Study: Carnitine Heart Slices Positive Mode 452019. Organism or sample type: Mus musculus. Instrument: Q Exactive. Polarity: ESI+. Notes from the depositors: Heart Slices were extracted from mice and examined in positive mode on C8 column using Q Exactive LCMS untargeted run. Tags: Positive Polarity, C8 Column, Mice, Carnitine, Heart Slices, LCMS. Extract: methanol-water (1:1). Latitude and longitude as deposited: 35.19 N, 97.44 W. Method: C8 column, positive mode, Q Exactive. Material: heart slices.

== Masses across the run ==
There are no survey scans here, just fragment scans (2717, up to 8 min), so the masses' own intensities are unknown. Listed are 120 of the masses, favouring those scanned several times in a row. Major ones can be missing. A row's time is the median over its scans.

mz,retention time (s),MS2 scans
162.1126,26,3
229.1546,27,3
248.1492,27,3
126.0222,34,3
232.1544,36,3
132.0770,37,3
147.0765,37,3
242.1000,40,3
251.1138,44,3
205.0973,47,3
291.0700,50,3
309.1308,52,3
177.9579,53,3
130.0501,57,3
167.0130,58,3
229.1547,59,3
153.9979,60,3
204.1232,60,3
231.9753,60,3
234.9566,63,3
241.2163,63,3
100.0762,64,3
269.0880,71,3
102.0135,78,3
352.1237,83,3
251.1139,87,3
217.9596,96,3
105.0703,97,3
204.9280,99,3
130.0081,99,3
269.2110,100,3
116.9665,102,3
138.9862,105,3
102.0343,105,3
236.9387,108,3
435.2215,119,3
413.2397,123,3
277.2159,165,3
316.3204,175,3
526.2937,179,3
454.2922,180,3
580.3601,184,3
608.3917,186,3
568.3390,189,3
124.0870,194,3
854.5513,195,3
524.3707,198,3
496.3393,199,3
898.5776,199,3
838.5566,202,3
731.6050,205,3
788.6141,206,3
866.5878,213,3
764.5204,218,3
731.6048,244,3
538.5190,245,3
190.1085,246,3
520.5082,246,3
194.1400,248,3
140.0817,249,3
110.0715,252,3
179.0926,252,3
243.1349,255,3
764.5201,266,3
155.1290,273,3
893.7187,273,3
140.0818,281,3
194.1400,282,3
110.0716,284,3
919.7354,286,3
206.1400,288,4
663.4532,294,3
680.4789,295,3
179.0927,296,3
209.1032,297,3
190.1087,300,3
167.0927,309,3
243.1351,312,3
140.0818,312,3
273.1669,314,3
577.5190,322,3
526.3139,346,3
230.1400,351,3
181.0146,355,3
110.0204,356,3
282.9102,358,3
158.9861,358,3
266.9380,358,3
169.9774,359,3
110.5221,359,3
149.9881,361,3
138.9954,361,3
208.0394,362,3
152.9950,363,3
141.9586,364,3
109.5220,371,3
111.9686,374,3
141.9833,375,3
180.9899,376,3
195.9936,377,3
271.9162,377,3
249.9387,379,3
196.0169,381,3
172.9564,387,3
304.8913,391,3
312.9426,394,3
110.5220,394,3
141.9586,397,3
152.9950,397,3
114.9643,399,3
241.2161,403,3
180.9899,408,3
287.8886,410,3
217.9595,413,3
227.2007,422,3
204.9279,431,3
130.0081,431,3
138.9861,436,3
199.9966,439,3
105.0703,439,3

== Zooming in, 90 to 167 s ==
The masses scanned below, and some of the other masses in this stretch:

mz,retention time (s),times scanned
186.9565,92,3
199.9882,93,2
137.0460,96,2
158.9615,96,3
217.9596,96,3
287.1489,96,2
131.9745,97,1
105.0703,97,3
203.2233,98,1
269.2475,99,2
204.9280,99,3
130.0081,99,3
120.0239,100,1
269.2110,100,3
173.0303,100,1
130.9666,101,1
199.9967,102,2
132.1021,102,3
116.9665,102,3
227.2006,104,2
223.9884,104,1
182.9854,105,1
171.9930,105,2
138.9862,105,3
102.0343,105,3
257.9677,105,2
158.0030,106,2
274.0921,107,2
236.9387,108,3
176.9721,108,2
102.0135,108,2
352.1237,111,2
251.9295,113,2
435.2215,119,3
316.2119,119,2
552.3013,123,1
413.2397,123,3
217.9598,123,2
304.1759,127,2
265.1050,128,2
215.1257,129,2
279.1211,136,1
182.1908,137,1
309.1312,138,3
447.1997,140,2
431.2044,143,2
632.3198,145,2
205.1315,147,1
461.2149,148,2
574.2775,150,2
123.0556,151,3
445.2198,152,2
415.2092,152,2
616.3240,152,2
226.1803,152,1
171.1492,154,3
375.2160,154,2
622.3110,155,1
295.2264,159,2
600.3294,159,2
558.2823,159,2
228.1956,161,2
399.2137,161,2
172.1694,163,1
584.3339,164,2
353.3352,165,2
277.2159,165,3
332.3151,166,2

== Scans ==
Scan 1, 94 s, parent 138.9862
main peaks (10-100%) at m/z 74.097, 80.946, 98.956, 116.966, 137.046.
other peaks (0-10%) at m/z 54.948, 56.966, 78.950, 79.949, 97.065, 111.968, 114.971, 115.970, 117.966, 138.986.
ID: Reads as inorganic or metal-containing ion.

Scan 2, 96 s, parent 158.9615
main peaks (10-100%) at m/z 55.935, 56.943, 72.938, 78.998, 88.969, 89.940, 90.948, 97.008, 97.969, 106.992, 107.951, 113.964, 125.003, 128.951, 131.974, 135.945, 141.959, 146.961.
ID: Reads as salt cluster ion.

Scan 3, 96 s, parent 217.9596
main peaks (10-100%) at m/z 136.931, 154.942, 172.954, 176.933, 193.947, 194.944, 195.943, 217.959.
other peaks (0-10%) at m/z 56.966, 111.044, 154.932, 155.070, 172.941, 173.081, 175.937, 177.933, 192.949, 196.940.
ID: Reads as inorganic or metal-containing ion.

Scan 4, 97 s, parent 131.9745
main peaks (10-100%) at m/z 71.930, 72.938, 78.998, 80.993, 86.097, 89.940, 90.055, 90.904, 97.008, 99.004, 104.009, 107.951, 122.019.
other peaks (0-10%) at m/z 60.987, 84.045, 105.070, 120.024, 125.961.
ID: Not annotated.

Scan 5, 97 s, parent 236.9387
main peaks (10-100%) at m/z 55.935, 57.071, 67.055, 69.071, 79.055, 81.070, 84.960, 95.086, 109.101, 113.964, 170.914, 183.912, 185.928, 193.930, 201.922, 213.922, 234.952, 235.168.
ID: Reads as inorganic or metal-containing ion. This scan alone may not settle the call.

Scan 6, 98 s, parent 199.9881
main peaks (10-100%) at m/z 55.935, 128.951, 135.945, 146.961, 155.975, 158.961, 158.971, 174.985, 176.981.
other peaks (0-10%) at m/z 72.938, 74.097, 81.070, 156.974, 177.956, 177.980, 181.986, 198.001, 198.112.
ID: Reads as inorganic or metal-containing ion.

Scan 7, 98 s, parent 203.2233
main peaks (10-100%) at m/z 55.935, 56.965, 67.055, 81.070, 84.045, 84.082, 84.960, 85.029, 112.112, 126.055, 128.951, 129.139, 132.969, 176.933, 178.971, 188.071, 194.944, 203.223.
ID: Composition C10H27N4+; not identified further. Some main peaks are unassigned, so the spectrum may be mixed.

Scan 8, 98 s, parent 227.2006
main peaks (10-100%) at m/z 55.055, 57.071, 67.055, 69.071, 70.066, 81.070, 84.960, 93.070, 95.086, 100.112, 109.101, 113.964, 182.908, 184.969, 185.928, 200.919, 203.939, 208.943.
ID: Fragments with one fitting formula: 109.101 C8H13+, 95.086 C7H11+, 81.070 C6H9+, 69.071 C5H9+, 67.055 C5H7+, 57.071 C4H9+, 55.055 C4H7+.

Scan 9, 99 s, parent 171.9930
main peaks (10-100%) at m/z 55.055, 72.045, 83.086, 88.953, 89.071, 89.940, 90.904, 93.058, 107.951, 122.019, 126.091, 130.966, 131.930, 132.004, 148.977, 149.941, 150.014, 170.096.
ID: Reads as inorganic or metal-containing ion. This scan alone may not settle the call.

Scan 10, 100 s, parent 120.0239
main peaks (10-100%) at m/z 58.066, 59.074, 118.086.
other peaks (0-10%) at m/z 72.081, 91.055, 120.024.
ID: Unknown.

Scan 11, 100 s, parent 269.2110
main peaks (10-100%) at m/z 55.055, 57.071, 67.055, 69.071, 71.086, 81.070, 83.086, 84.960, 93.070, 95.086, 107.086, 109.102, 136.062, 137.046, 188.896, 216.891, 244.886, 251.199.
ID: Composition C16H29O3+; not identified further.
Fragment ions: m/z 55.055 C4H7+; m/z 57.071 C4H9+; m/z 67.055 C5H7+; m/z 69.071 C5H9+; m/z 71.086 C5H11+; m/z 81.070 C6H9+; m/z 83.086 C6H11+; m/z 93.070 C7H9+; m/z 95.086 C7H11+; m/z 107.086 C8H11+; m/z 109.102 C8H13+

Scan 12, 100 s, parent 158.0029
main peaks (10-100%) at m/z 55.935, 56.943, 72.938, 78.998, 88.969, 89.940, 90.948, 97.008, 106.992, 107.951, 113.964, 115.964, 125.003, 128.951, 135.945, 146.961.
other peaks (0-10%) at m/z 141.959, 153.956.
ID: Reads as inorganic or metal-containing ion.

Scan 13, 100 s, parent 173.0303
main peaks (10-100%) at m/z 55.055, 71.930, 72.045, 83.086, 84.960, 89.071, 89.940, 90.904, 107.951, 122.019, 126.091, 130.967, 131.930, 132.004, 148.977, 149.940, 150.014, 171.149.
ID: Reads as inorganic or metal-containing ion.

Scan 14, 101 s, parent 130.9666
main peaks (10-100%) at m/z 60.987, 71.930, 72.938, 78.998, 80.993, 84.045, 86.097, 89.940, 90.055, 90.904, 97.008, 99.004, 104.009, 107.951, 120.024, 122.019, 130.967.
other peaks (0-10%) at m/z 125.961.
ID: Unassigned.

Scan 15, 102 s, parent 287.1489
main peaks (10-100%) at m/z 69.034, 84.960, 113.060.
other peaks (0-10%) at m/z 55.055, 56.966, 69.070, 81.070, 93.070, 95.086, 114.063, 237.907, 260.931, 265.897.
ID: [M+H]+ of C14H22O6, probably C=C(C)C(=O)OCCOCCOCCOC(=O)C(=C)C.
Fragment ions: m/z 69.034 C4H5O+ (piece *C(=O)C(=C)C); m/z 69.070 C5H9+; m/z 81.070 C6H9+; m/z 95.086 C7H11+; m/z 113.060 C6H9O2+ (piece *CCOC(=O)C(=C)C)
Candidates for C14H22O6 [M+H]+, with the chance of each: C=C(C)C(=O)OCCOCCOCCOC(=O)C(=C)C, p=0.71; something else, p=0.29

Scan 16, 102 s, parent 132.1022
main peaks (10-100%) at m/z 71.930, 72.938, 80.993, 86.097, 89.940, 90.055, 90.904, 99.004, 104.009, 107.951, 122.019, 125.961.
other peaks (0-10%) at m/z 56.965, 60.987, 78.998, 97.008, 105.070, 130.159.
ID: Likely formula C6H13NO2 ([M+H]+, ion C6H14NO2+). Some main peaks are unassigned, so the spectrum may be mixed.

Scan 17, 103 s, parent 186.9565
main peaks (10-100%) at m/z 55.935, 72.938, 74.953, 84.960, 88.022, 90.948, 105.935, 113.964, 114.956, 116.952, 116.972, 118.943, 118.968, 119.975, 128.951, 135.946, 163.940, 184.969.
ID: Reads as inorganic or metal-containing ion.

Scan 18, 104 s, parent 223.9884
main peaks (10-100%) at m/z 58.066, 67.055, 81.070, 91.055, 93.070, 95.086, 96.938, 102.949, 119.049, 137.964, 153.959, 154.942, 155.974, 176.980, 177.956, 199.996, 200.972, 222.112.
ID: Reads as inorganic or metal-containing ion. This scan alone may not settle the call.

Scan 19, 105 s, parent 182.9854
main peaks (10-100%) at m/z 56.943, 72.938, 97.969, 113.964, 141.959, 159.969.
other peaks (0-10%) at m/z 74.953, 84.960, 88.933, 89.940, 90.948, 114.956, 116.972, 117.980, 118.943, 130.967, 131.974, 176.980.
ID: Reads as inorganic or metal-containing ion.

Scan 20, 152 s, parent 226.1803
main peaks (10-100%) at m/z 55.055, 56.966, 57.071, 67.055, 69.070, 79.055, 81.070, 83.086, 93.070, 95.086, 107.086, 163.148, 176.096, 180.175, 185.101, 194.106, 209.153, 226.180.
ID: Composition C13H24NO2+; not identified further.
Fragment ions: m/z 55.055 C4H7+; m/z 57.071 C4H9+; m/z 67.055 C5H7+; m/z 69.070 C5H9+; m/z 79.055 C6H7+; m/z 81.070 C6H9+; m/z 83.086 C6H11+; m/z 93.070 C7H9+; m/z 95.086 C7H11+; m/z 107.086 C8H11+; m/z 163.148 C12H19+ loss of CH5NO2; m/z 180.175 C12H22N+ loss of CH2O2; m/z 209.153 C13H21O2+ loss of NH3; m/z 226.180 C13H24NO2+ (precursor)
Candidates for C13H25NO3 [M+H-H2O]+, with the chance of each: 13-amino-13-oxotridecanoic acid, NC(=O)CCCCCCCCCCCC(=O)O (in silico), p=0.11; something else, p=0.89

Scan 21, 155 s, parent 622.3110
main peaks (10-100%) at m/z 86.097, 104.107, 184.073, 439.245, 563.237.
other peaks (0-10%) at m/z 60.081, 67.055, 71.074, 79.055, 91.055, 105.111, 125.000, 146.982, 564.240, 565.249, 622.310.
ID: A weak lead: PC 22:5;O, C30H50NO9P, [M+Na]+.
Fragment ions: m/z 60.081 C3H10N+; m/z 79.055 C6H7+; m/z 86.097 C5H12N+; m/z 91.055 C7H7+; m/z 104.107 C5H14NO+; m/z 146.982 C2H5NaO4P+; m/z 563.237 C27H41NaO9P+ loss of C3H9N; m/z 622.310 C30H50NNaO9P+ (precursor)

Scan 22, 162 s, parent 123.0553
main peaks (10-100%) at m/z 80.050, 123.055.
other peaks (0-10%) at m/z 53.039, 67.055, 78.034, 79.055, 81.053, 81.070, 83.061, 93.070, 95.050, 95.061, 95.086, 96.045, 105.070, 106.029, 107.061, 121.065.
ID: Tentatively Nicotinamide, NC(=O)c1cccnc1 or a related isomer (C6H6N2O, [M+H]+). Likely class: Pyridines and derivatives.
Fragment ions: m/z 67.055 C5H7+ loss of CN2O; m/z 78.034 C5H4N+ loss of CH3NO; m/z 80.050 C5H6N+ loss of HNCO; m/z 95.061 C5H7N2+ loss of CO; m/z 96.045 C5H6NO+ loss of HCN; m/z 106.029 C6H4NO+ loss of NH3; m/z 123.055 C6H7N2O+ (precursor)
Candidates for C6H6N2O [M+H]+, with the chance of each: Nicotinamide, NC(=O)c1cccnc1, p=0.42; something else, p=0.58

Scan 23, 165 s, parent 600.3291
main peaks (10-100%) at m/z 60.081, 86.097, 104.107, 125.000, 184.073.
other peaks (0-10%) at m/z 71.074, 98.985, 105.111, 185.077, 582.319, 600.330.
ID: Elutes with scan 21, and the two masses fit one molecule, C30H50NO9P, as [M+Na]+ there and [M+H]+ here. That would make the ion C30H51NO9P+.
Fragment ions: m/z 60.081 C3H10N+; m/z 86.097 C5H12N+; m/z 98.985 H4O4P+; m/z 104.107 C5H14NO+; m/z 125.000 C2H6O4P+; m/z 184.073 C5H15NO4P+; m/z 582.319 C30H49NO8P+ loss of H2O; m/z 600.330 C30H51NO9P+ (precursor)

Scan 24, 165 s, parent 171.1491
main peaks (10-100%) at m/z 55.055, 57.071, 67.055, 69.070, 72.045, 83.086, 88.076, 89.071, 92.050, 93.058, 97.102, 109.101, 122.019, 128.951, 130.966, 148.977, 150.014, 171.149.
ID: Likely formula C9H18N2O ([M+H]+, ion C9H19N2O+).
Fragment ions: m/z 55.055 C4H7+; m/z 57.071 C4H9+; m/z 67.055 C5H7+; m/z 69.070 C5H9+; m/z 72.045 C3H6NO+ loss of C6H13N; m/z 83.086 C6H11+ loss of C3H8N2O; m/z 88.076 C4H10NO+ loss of C5H9N; m/z 89.071 C3H9N2O+ loss of C6H10; m/z 92.050 C6H6N+; m/z 93.058 C6H7N+•; m/z 97.102 C7H13+ loss of C2H6N2O; m/z 109.101 C8H13+ loss of CH6N2O; m/z 171.149 C9H19N2O+ (precursor)

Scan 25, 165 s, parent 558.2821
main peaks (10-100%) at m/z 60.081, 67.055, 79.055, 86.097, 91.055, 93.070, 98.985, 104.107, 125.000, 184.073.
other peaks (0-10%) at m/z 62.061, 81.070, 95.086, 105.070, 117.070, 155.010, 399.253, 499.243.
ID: Fragments with one fitting formula: 117.070 C9H9+, 105.070 C8H9+, 104.107 C5H14NO+, 95.086 C7H11+, 93.070 C7H9+, 91.055 C7H7+, 86.097 C5H12N+, 81.070 C6H9+, 79.055 C6H7+, 67.055 C5H7+, 62.061 C2H8NO+, 60.081 C3H10N+. Commonly read as 104.107 (choline), though other structures fit.

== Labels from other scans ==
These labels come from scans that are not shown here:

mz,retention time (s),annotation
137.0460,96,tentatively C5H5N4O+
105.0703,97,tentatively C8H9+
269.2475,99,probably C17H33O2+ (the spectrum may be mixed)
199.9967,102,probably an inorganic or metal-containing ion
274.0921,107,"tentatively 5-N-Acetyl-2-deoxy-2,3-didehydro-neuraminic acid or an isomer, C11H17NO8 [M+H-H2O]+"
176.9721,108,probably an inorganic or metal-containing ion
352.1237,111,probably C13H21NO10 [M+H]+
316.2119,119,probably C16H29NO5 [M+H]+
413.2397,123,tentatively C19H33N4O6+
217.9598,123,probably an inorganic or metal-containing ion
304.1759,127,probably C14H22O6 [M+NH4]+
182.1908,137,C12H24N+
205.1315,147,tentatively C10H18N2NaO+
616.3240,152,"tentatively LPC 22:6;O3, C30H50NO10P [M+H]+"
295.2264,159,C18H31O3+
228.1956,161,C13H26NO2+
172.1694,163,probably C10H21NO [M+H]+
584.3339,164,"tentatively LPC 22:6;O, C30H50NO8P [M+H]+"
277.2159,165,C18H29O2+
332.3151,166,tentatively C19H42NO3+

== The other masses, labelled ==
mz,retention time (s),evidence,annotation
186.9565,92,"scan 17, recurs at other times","probably an inorganic or metal-containing ion (perhaps background, or a peak's tail)"
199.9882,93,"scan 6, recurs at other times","probably an inorganic or metal-containing ion (perhaps background, or a peak's tail)"
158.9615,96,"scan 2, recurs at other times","probably a salt cluster ion (perhaps background, or a peak's tail)"
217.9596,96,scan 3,probably an inorganic or metal-containing ion
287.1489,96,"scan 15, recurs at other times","likely C=C(C)C(=O)OCCOCCOCCOC(=O)C(=C)C, C14H22O6 [M+H]+, usually a lab contaminant (perhaps background, or a peak's tail)"
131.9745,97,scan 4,unknown
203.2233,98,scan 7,probably C10H27N4+ (the spectrum may be mixed)
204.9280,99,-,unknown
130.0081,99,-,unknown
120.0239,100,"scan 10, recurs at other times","unknown (perhaps background, or a peak's tail)"
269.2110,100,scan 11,C16H29O3+
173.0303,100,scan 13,probably an inorganic or metal-containing ion
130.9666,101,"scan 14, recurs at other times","unknown (perhaps background, or a peak's tail)"
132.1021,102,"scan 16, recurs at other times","probably C6H13NO2 [M+H]+ (the spectrum may be mixed) (perhaps background, or a peak's tail)"
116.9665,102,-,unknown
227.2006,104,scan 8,unknown
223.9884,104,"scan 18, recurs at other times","probably an inorganic or metal-containing ion (perhaps background, or a peak's tail)"
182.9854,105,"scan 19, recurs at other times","probably an inorganic or metal-containing ion (perhaps background, or a peak's tail)"
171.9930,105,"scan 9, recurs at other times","probably an inorganic or metal-containing ion (perhaps background, or a peak's tail)"
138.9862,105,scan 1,probably an inorganic or metal-containing ion
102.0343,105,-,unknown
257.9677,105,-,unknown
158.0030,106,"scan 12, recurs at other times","probably an inorganic or metal-containing ion (perhaps background, or a peak's tail)"
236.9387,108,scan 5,probably an inorganic or metal-containing ion
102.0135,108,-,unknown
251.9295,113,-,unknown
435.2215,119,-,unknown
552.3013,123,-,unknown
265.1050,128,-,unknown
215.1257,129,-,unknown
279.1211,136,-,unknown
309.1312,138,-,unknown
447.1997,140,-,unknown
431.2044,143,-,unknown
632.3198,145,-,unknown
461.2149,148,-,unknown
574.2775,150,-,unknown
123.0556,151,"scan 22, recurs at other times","tentatively Nicotinamide or an isomer, C6H6N2O [M+H]+ (perhaps background, or a peak's tail)"
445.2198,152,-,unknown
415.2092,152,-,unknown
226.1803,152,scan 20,C13H24NO2+
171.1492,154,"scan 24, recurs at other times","probably C9H18N2O [M+H]+ (perhaps background, or a peak's tail)"
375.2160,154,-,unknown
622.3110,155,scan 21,"tentatively PC 22:5;O, C30H50NO9P [M+Na]+"
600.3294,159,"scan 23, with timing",probably [M+H]+ of the molecule that gives 622.3110 (tentatively PC 22:5;O)
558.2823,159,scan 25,unknown
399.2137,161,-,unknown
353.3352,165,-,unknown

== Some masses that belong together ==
- At 155 s, 2 masses probably come from one molecule, tentatively PC 22:5;O (C30H50NO9P): 622.3110 [M+Na]+ and 600.3294 [M+H]+.